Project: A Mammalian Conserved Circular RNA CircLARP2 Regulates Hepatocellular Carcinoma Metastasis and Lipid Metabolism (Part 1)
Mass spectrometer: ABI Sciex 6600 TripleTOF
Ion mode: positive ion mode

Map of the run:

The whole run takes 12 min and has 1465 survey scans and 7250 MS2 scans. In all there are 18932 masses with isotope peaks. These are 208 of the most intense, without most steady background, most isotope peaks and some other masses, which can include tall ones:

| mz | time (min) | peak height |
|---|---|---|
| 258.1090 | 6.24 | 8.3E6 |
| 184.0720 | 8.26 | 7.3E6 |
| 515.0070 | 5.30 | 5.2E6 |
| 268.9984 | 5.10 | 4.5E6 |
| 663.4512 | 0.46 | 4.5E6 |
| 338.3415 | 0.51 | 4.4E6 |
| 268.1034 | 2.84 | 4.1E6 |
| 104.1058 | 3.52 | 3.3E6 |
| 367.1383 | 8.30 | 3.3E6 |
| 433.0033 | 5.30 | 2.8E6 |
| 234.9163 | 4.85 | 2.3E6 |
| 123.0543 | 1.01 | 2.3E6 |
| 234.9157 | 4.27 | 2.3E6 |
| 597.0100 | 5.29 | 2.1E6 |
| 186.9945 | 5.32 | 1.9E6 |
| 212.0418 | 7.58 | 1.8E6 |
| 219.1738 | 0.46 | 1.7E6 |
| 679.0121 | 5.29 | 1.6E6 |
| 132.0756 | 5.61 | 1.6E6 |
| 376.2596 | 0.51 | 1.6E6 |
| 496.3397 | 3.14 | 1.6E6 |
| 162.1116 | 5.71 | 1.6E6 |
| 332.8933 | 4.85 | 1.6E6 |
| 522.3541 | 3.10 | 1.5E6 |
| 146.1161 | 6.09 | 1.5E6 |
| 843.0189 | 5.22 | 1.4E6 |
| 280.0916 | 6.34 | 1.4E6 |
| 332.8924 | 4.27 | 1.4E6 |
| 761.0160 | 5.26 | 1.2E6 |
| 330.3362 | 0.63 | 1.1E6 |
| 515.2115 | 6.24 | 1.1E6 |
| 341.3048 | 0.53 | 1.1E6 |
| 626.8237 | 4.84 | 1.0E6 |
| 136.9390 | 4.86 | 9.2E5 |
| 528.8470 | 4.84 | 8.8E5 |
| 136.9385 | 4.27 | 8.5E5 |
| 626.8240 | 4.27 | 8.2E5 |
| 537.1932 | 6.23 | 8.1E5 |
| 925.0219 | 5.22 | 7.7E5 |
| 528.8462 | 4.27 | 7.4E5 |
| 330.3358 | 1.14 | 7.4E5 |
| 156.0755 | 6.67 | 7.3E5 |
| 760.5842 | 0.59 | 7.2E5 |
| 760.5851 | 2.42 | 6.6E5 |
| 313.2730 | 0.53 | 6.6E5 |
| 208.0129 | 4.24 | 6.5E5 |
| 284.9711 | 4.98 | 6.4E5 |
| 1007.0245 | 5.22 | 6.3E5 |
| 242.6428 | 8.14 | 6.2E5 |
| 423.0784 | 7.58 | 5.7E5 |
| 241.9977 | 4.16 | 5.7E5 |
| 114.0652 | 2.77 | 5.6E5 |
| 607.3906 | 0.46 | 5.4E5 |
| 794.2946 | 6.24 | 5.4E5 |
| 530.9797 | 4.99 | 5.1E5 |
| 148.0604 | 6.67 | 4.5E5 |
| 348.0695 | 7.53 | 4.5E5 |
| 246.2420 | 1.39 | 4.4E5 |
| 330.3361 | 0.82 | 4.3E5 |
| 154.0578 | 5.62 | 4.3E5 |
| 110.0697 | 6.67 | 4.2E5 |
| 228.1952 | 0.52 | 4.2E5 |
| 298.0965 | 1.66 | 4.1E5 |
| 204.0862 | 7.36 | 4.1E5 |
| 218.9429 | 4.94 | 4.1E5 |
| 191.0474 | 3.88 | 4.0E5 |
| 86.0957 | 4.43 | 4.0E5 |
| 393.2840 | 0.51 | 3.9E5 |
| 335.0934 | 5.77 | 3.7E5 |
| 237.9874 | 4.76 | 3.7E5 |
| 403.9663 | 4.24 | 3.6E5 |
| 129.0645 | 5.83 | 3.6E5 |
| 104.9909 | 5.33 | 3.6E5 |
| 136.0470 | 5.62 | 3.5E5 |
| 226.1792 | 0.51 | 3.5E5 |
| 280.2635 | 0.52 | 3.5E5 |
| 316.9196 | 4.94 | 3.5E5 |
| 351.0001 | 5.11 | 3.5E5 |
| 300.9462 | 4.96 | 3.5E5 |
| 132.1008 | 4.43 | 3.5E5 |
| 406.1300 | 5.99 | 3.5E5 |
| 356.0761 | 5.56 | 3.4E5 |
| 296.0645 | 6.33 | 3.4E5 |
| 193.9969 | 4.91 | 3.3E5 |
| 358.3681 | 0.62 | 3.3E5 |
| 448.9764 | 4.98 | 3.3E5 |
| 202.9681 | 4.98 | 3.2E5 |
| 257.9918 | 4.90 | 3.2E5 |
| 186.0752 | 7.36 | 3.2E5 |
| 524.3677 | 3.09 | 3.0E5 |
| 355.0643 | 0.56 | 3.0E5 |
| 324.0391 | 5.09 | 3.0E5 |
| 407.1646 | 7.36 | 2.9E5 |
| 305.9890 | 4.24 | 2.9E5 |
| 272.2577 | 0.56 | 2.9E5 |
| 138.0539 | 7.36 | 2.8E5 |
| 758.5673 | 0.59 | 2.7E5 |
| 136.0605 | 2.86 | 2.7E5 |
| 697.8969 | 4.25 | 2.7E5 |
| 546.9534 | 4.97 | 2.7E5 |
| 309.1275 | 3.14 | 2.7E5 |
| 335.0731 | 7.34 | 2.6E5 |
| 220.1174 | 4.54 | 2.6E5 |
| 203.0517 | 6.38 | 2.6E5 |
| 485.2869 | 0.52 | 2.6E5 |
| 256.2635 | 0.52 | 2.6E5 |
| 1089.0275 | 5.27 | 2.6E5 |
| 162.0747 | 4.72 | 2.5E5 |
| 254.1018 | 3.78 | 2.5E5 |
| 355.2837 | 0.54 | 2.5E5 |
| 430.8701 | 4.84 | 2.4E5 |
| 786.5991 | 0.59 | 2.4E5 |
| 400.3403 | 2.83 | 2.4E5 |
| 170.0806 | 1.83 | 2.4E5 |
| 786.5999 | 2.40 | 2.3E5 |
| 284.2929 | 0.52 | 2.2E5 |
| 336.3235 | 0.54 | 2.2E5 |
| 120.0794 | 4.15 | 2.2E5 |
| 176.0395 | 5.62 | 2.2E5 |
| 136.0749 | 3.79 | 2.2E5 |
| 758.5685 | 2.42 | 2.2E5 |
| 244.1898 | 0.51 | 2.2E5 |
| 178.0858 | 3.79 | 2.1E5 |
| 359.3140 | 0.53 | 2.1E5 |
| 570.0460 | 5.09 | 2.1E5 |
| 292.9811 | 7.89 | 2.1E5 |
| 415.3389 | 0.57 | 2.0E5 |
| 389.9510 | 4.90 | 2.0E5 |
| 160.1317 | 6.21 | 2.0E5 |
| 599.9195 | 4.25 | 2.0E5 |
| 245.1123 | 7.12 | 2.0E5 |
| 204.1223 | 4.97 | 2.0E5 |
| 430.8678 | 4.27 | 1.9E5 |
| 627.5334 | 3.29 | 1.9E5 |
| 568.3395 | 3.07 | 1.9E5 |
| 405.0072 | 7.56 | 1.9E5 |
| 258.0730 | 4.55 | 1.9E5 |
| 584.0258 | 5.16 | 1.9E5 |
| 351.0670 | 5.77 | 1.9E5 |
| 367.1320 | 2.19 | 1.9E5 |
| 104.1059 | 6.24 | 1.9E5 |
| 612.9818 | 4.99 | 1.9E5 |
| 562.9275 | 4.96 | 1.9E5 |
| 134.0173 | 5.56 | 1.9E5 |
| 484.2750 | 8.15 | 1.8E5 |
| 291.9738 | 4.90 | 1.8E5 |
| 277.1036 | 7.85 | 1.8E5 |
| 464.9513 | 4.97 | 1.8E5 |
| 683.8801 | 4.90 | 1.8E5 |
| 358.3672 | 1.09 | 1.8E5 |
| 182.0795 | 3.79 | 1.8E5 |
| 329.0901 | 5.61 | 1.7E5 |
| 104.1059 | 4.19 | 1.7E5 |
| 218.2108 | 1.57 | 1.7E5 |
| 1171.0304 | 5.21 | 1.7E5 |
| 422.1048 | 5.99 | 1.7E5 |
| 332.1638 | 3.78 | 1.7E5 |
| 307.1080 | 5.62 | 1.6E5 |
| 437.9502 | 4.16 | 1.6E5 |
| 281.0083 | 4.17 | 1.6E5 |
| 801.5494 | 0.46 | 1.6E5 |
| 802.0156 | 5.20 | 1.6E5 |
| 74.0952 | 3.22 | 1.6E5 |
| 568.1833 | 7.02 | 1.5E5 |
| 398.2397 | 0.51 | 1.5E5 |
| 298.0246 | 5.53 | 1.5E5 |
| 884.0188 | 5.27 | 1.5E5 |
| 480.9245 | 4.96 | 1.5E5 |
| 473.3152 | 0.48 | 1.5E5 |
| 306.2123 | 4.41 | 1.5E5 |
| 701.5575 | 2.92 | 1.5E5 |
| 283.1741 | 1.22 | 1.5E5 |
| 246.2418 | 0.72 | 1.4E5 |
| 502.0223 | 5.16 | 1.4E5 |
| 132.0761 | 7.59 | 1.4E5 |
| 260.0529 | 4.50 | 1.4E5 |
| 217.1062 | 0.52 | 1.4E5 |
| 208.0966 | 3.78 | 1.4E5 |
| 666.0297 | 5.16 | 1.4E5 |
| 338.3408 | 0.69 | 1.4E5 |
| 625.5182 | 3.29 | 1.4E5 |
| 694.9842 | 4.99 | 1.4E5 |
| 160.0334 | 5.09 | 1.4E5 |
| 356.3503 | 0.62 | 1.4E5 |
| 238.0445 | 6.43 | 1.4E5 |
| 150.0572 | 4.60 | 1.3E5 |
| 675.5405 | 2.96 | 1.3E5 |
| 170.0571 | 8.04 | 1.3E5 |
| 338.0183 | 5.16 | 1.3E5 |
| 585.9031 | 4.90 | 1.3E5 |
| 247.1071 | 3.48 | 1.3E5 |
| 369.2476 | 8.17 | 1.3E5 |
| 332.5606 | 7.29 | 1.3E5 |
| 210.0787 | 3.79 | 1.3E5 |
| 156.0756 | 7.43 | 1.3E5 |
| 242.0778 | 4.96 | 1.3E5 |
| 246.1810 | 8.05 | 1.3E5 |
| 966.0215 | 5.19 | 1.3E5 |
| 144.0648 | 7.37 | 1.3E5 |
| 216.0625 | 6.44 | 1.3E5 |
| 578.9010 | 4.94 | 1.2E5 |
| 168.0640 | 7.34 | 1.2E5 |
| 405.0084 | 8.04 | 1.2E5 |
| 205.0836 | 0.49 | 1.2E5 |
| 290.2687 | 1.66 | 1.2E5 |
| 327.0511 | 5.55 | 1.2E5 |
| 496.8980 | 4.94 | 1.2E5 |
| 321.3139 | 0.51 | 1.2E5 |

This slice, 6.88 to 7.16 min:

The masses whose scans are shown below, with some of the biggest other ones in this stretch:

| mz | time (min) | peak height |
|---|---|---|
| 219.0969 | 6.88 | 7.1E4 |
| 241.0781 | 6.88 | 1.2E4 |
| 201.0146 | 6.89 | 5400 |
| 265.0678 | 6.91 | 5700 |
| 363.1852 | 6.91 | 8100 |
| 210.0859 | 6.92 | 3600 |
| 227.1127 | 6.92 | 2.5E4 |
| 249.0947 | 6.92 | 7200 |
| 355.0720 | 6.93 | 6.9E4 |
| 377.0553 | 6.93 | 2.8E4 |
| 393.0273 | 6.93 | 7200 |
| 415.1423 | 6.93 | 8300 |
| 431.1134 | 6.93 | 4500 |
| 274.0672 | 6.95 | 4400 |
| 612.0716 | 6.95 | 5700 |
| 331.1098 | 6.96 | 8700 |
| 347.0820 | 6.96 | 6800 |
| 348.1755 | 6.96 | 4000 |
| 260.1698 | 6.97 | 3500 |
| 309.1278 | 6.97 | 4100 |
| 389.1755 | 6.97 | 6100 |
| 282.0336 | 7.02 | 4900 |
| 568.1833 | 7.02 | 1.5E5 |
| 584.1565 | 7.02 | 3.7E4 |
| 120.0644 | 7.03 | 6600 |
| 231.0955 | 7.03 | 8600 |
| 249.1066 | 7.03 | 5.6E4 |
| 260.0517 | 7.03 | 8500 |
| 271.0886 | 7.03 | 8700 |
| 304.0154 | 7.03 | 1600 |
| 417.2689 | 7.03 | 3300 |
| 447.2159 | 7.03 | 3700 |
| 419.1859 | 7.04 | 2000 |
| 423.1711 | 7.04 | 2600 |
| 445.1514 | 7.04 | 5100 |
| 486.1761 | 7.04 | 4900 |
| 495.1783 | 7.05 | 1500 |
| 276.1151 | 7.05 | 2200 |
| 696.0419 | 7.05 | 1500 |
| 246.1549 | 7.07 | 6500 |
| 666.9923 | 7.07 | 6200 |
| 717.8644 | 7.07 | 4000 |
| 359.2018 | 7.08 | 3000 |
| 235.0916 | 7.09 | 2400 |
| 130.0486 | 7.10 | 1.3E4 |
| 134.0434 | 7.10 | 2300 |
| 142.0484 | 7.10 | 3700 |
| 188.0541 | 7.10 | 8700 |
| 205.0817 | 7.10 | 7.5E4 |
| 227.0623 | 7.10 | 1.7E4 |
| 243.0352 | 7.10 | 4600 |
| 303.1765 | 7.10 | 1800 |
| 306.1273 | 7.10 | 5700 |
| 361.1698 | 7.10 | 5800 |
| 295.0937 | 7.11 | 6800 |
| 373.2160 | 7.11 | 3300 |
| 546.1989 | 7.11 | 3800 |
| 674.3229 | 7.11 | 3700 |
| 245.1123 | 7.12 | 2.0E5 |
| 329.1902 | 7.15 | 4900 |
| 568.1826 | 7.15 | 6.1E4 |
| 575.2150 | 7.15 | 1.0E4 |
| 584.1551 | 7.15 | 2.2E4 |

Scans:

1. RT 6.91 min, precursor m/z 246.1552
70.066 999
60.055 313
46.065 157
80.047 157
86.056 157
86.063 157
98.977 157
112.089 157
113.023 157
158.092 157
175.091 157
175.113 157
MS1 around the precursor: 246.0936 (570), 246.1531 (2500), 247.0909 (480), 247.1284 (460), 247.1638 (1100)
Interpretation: Ion C9H20N5O3+, likely [M+H]+ of C9H19N5O3; structure open. Class: Carboxylic acids and derivatives. A better scan would help confirm this.
Ranked candidates for C9H19N5O3 [M+H]+:
Arginylalanine, CC(NC(=O)C(N)CCCNC(=N)N)C(=O)O 0.38
alanylarginine, CC(N)C(=O)NC(CCCN=C(N)N)C(=O)O 0.04
not listed 0.58
Peak assignments:
m/z 46.065 C2H8N+
m/z 70.066 C4H8N+ (C5H12N4O3 lost)
m/z 113.023 C5H5O3+ (C4H15N5 lost)
m/z 158.092 C6H12N3O2+ (C3H8N2O lost)

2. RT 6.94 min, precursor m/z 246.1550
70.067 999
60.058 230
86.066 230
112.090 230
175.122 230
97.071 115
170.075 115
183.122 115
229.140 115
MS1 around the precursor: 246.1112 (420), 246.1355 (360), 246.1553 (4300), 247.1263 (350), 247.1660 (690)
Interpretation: Ion formula probably C9H20N5O3+. The call may need more than this one scan. Some main peaks are unassigned, so the spectrum may be mixed.

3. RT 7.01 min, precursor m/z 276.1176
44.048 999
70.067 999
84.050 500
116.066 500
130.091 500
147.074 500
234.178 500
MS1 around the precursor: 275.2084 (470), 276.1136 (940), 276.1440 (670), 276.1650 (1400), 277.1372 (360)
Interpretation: Ion formula probably C10H18N3O6+. A better scan would help confirm this. Some main peaks are unassigned, so the spectrum may be mixed.

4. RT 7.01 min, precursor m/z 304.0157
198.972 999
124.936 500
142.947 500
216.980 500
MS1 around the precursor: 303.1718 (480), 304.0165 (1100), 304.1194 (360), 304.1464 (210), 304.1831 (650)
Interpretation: Reads as inorganic or metal-containing ion. The spectrum may be mixed.

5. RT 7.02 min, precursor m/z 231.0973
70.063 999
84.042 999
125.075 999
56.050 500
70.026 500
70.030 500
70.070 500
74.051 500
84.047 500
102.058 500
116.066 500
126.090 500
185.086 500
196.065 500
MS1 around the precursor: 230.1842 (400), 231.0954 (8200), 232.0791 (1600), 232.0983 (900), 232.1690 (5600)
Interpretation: Ion formula probably C9H15N2O5+. A better scan would help confirm this. Some main peaks are unassigned, so the spectrum may be mixed.

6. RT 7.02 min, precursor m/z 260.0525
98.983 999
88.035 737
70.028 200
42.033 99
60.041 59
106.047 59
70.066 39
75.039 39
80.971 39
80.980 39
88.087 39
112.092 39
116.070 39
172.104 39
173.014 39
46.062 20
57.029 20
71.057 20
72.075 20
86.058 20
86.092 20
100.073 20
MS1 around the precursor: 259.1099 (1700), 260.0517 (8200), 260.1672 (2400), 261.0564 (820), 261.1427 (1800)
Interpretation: [M+H]+ of C6H14NO8P; best candidate, uncertain: glycero-3-phosphoserine, NC(COP(=O)(O)OCC(O)CO)C(=O)O. Class: Glycerophospholipids.
Ranked candidates for C6H14NO8P [M+H]+:
glycero-3-phosphoserine, NC(COP(=O)(O)OCC(O)CO)C(=O)O 0.62
NC(COP(=O)(O)OC(CO)CO)C(=O)O 0.06
not listed 0.32
Peak assignments:
m/z 42.033 C2H4N+
m/z 70.028 C3H4NO+
m/z 98.983 H4O4P+ (C6H11NO4 lost)

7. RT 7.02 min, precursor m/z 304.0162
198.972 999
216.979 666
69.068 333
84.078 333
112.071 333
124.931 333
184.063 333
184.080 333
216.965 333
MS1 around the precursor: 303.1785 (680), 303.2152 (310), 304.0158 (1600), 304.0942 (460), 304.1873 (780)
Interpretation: Appears at about the same time as scan 6, and together they fit one molecule, C6H14NO8P, as [M+H]+ there and [M+2Na-H]+ here. Without that clue: Reads as inorganic or metal-containing ion. A better scan would help confirm this. The spectrum may be mixed.

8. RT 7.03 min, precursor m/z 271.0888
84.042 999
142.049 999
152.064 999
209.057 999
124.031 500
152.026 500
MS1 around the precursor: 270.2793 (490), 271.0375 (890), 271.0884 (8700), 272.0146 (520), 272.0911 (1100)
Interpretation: The ion is C9H16N2NaO6+. A better scan would help confirm this.

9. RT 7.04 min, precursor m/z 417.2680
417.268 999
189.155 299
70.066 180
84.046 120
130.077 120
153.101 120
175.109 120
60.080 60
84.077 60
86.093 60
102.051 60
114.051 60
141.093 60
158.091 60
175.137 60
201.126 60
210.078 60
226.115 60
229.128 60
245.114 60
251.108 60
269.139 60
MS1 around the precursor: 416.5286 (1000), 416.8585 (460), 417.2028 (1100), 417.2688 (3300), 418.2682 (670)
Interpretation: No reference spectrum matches. No formula scored well. Fragments with one fitting formula: 84.046 C4H6NO+, 70.066 C4H8N+, 60.080 C3H10N+. Possible markers: 84.046 (glutamate or glutamine fragment), 70.066 (proline immonium).

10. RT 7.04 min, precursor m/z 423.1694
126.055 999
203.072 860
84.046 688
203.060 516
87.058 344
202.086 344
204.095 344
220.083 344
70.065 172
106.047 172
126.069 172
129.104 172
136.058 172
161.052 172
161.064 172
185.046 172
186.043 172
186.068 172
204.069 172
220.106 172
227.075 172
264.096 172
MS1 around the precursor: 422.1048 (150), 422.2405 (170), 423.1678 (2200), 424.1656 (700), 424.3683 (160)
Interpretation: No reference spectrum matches. No formula scored well. Fragments with one fitting formula: 84.046 C4H6NO+, 70.065 C4H8N+. Possible markers: 84.046 (glutamate or glutamine fragment), 70.065 (proline immonium).

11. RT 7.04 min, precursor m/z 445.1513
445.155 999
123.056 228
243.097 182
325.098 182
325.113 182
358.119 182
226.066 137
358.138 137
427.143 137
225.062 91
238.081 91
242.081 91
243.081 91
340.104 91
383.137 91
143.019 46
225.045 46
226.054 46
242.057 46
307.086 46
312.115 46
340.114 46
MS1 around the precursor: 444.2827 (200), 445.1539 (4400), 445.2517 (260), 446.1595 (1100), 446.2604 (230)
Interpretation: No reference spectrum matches. No formula scored well. Losses from the precursor: H2O to 427.143.

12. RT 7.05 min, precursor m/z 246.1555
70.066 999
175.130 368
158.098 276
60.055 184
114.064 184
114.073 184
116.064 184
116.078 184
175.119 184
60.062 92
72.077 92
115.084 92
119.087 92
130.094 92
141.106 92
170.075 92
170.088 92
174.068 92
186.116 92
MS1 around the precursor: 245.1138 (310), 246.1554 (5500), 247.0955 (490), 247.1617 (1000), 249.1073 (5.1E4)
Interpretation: Ion C9H20N5O3+, likely [M+H]+ of C9H19N5O3; structure open. Class: Carboxylic acids and derivatives. A better scan would help confirm this.
Ranked candidates for C9H19N5O3 [M+H]+:
Arginylalanine, CC(NC(=O)C(N)CCCNC(=N)N)C(=O)O 0.38
alanylarginine, CC(N)C(=O)NC(CCCN=C(N)N)C(=O)O 0.04
not listed 0.58
Peak assignments:
m/z 70.066 C4H8N+ (C5H12N4O3 lost)
m/z 175.119 C6H15N4O2+ (C3H5NO lost)

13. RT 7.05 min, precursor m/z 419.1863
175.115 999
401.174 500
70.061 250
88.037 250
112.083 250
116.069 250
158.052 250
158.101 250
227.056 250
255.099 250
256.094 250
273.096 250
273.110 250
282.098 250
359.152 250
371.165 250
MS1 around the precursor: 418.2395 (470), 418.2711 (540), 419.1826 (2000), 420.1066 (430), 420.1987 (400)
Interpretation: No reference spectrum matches. No formula scored well. Losses from the precursor: H2O to 401.174. Fragments with one fitting formula: 116.069 C5H10NO2+.

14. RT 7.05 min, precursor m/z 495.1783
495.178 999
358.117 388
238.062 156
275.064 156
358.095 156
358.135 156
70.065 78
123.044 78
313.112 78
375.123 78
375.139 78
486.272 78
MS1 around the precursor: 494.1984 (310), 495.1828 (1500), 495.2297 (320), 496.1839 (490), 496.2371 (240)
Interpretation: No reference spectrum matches. No formula scored well. Fragments with one fitting formula: 70.065 C4H8N+. Possible markers: 70.065 (proline immonium).

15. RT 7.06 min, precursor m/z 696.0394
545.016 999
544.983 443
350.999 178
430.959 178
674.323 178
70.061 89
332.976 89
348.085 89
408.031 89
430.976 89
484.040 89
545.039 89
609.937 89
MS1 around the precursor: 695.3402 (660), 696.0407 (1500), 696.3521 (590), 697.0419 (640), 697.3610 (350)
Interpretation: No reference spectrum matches. No formula scored well. The spectrum may be mixed.

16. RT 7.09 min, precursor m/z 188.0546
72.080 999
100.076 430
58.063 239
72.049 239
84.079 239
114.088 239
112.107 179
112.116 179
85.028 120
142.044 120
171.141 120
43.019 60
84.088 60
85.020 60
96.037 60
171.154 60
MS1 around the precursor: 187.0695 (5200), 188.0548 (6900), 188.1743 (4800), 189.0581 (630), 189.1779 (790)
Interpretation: The ion is C7H10NO5+. Some main peaks are unassigned, so the spectrum may be mixed.

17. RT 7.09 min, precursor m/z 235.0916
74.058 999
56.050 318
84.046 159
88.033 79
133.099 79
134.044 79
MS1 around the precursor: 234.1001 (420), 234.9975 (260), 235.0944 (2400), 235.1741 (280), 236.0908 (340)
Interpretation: Ion formula probably C8H15N2O6+. A better scan would help confirm this.

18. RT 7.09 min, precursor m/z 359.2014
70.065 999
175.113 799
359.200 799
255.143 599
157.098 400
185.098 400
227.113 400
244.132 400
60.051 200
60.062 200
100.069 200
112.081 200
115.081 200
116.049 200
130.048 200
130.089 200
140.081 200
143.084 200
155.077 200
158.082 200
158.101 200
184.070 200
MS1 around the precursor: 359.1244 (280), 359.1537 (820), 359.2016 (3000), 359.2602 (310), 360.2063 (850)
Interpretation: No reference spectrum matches. No formula scored well. Fragments with one fitting formula: 116.049 C8H6N+, 70.065 C4H8N+. Possible markers: 70.065 (proline immonium).

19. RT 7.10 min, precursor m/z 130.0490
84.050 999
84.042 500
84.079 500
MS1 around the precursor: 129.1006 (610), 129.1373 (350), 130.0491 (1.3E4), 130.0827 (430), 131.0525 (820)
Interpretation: Ion formula probably C5H8NO3+. Some main peaks are unassigned, so the spectrum may be mixed.

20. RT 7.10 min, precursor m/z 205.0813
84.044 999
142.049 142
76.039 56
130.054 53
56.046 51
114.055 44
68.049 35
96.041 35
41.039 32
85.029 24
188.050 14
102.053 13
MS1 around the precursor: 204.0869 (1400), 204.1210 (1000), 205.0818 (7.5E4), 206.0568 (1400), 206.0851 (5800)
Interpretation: Glutamylglycine, C7H12N2O5, [M+H]+, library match (level 2). SMILES NC(CCC(=O)NCC(=O)O)C(=O)O. Compound class: Organic acids and derivatives > Carboxylic acids and derivatives.
Peak assignments:
m/z 41.039 C3H5+ (C4H8N2O5 lost)
m/z 68.049 C4H6N+ (C3H7NO5 lost)
m/z 76.039 C2H6NO2+ (C5H7NO3 lost)
m/z 84.044 C4H6NO+ (C3H7NO4 lost)
m/z 85.029 C4H5O2+ (C3H8N2O3 lost)
m/z 114.055 C5H8NO2+ (C2H5NO3 lost)
m/z 142.049 C6H8NO3+ (CH5NO2 lost)

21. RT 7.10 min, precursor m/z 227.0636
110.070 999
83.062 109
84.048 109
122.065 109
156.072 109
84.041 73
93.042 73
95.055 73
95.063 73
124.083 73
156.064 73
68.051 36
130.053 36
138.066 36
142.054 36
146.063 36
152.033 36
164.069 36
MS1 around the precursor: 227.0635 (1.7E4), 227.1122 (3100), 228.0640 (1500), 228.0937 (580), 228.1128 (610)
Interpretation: Comes out with scan 20, and together they fit one molecule, C7H12N2O5, as [M+H]+ there and [M+Na]+ here. Likely Glutamylglycine, NC(CCC(=O)NCC(=O)O)C(=O)O (C7H12N2O5, [M+Na]+). Class: Carboxylic acids and derivatives. This ion alone may not settle the call.
Peak assignments:
m/z 84.041 C2H7NNaO+ (C5H5NO4 lost)
m/z 93.042 C3H6N2Na+ (C4H6O5 lost)
m/z 156.064 C5H11NNaO3+ (C2HNO2 lost)

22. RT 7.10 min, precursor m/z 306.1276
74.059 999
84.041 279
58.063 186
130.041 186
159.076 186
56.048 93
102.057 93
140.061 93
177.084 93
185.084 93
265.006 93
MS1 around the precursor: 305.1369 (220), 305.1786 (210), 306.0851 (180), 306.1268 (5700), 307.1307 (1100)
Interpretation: Ion formula probably C11H20N3O7+. A better scan would help confirm this.
Peak assignments:
m/z 74.059 C3H8NO+
m/z 159.076 C6H11N2O3+ (C5H9NO4 lost)

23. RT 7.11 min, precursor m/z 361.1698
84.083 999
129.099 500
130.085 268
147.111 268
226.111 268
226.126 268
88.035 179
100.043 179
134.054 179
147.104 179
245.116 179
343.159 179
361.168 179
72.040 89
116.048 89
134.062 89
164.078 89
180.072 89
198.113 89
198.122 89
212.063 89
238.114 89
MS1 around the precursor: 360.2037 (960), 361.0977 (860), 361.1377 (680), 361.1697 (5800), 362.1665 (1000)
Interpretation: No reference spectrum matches. No formula scored well. Losses from the precursor: H2O to 343.159. Fragments with one fitting formula: 147.111 C6H15N2O2+.

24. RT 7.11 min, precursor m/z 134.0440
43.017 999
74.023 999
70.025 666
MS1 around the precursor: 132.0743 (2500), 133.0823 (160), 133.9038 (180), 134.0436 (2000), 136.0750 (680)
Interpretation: Likely Aspartic acid, NC(CC(=O)O)C(=O)O (C4H7NO4, [M+H]+). Class: Carboxylic acids and derivatives. A better scan would help confirm this.
Ranked candidates for C4H7NO4 [M+H]+:
Aspartic acid, NC(CC(=O)O)C(=O)O 0.87
not listed 0.13
Peak assignments:
m/z 43.017 C2H3O+ (C2H5NO3 lost)
m/z 74.023 C2H4NO2+ (C2H4O2 lost)

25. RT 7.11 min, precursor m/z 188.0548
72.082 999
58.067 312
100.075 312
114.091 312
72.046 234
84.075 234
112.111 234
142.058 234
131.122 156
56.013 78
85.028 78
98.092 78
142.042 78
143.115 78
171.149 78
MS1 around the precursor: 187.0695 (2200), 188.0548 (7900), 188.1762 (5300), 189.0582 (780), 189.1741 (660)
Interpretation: The ion is C7H10NO5+.
Peak assignments:
m/z 56.013 C2H2NO+ (C5H8O4 lost)
m/z 58.067 C3H8N+ (C4H2O5 lost)
m/z 72.082 C4H10N+ (C3O5 lost)
m/z 85.028 C4H5O2+ (C3H5NO3 lost)
m/z 100.075 C5H10NO+ (C2O4 lost)

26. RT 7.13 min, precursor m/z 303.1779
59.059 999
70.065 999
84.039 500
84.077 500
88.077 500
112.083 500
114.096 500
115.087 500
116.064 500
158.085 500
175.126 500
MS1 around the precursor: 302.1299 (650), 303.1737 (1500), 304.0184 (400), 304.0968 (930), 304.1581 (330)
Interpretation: Ion formula probably C11H23N6O4+. The call may need more than this one scan.

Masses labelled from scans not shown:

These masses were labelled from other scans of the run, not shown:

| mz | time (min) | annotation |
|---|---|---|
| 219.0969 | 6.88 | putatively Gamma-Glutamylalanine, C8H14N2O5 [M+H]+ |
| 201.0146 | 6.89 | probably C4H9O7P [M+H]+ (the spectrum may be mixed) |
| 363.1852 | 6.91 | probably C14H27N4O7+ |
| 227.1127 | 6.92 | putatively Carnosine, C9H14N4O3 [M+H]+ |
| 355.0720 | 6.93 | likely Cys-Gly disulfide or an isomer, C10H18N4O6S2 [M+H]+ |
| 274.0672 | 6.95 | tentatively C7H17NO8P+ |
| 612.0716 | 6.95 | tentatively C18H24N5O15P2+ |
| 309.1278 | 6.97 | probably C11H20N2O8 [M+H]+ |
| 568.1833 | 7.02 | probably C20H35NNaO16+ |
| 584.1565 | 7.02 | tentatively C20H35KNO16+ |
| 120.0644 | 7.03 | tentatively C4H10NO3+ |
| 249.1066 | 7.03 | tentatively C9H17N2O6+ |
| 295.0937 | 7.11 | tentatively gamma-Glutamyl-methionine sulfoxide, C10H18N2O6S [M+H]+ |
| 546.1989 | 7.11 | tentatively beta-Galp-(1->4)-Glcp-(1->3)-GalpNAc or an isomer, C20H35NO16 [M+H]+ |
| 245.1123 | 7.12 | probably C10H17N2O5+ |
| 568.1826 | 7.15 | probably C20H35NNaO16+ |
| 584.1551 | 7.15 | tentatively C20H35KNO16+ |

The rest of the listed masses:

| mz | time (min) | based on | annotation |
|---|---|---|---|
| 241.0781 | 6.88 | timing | probably [M+Na]+ of the molecule that gives 219.0969 (putatively Gamma-Glutamylalanine) |
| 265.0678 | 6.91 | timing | probably [M+K]+ of the molecule that gives 227.1127 (putatively Carnosine) |
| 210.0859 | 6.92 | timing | probably [M+H-NH3]+ of the molecule that gives 227.1127 (putatively Carnosine) |
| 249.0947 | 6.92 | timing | probably [M+Na]+ of the molecule that gives 227.1127 (putatively Carnosine) |
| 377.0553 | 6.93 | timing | probably [M+Na]+ of the molecule that gives 355.0720 (likely Cys-Gly disulfide or an isomer) |
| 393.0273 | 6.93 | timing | probably [M+K]+ of the molecule that gives 355.0720 (likely Cys-Gly disulfide or an isomer) |
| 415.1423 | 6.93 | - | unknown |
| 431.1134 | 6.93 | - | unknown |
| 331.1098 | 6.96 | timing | probably [M+Na]+ of the molecule that gives 309.1278 (C11H20N2O8) |
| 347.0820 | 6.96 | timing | probably [M+K]+ of the molecule that gives 309.1278 (C11H20N2O8) |
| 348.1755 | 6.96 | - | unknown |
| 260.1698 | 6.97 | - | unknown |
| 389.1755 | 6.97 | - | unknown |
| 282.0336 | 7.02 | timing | probably [M+Na]+ of the molecule that gives 260.0517 (tentatively glycero-3-phosphoserine) |
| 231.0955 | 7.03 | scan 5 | tentatively C9H15N2O5+ (the spectrum may be mixed) |
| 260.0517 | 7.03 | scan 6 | tentatively glycero-3-phosphoserine, C6H14NO8P [M+H]+ |
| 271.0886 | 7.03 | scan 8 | probably C9H16N2NaO6+ |
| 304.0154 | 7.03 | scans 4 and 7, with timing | probably [M+2Na-H]+ of the molecule that gives 260.0517 (tentatively glycero-3-phosphoserine) |
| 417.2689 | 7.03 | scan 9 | unknown |
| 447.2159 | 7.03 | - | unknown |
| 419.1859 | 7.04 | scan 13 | unknown |
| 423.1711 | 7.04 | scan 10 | unknown |
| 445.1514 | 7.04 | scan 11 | unknown |
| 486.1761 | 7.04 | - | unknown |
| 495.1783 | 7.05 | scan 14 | unknown |
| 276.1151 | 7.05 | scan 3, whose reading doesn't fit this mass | unknown |
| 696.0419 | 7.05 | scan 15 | unknown |
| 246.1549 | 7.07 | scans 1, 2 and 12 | probably C9H19N5O3 [M+H]+ |
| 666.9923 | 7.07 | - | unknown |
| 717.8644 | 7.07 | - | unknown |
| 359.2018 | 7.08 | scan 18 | unknown |
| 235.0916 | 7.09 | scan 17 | tentatively C8H15N2O6+ |
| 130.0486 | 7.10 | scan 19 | tentatively C5H8NO3+ (the spectrum may be mixed) |
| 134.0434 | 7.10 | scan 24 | likely Aspartic acid, C4H7NO4 [M+H]+ |
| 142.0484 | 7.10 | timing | probably an in-source fragment of the molecule that gives 205.0817 (putatively Glutamylglycine) |
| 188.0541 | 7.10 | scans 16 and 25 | probably C7H10NO5+ (the spectrum may be mixed) |
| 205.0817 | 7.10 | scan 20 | putatively Glutamylglycine, C7H12N2O5 [M+H]+ |
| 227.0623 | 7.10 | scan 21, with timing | probably [M+Na]+ of the molecule that gives 205.0817 (putatively Glutamylglycine) |
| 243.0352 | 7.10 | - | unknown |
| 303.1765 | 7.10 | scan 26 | tentatively C11H23N6O4+ |
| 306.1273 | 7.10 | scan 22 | tentatively C11H20N3O7+ |
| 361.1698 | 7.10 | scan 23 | unknown |
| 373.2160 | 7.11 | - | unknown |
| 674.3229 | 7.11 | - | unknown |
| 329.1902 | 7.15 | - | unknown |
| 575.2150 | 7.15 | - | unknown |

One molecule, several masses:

- At 6.88 min, 2 masses probably come from one molecule, putatively Gamma-Glutamylalanine (C8H14N2O5): 219.0969 [M+H]+ and 241.0781 [M+Na]+.
- At 6.92 min, 4 masses probably come from one molecule, putatively Carnosine (C9H14N4O3): 227.1127 [M+H]+, 249.0947 [M+Na]+, 265.0678 [M+K]+ and 210.0859 [M+H-NH3]+.
- At 6.93 min, 3 masses probably come from one molecule, likely Cys-Gly disulfide or an isomer (C10H18N4O6S2): 355.0720 [M+H]+, 377.0553 [M+Na]+ and 393.0273 [M+K]+.
- At 6.97 min, 3 masses probably come from one molecule, C11H20N2O8: 309.1278 [M+H]+, 331.1098 [M+Na]+ and 347.0820 [M+K]+.
- At 7.03 min, 3 masses probably come from one molecule, tentatively glycero-3-phosphoserine (C6H14NO8P): 260.0517 [M+H]+, 282.0336 [M+Na]+ and 304.0154 [M+2Na-H]+.
- At 7.10 min, 3 masses probably come from one molecule, putatively Glutamylglycine (C7H12N2O5): 205.0817 [M+H]+, 227.0623 [M+Na]+ and 142.0484 fragment.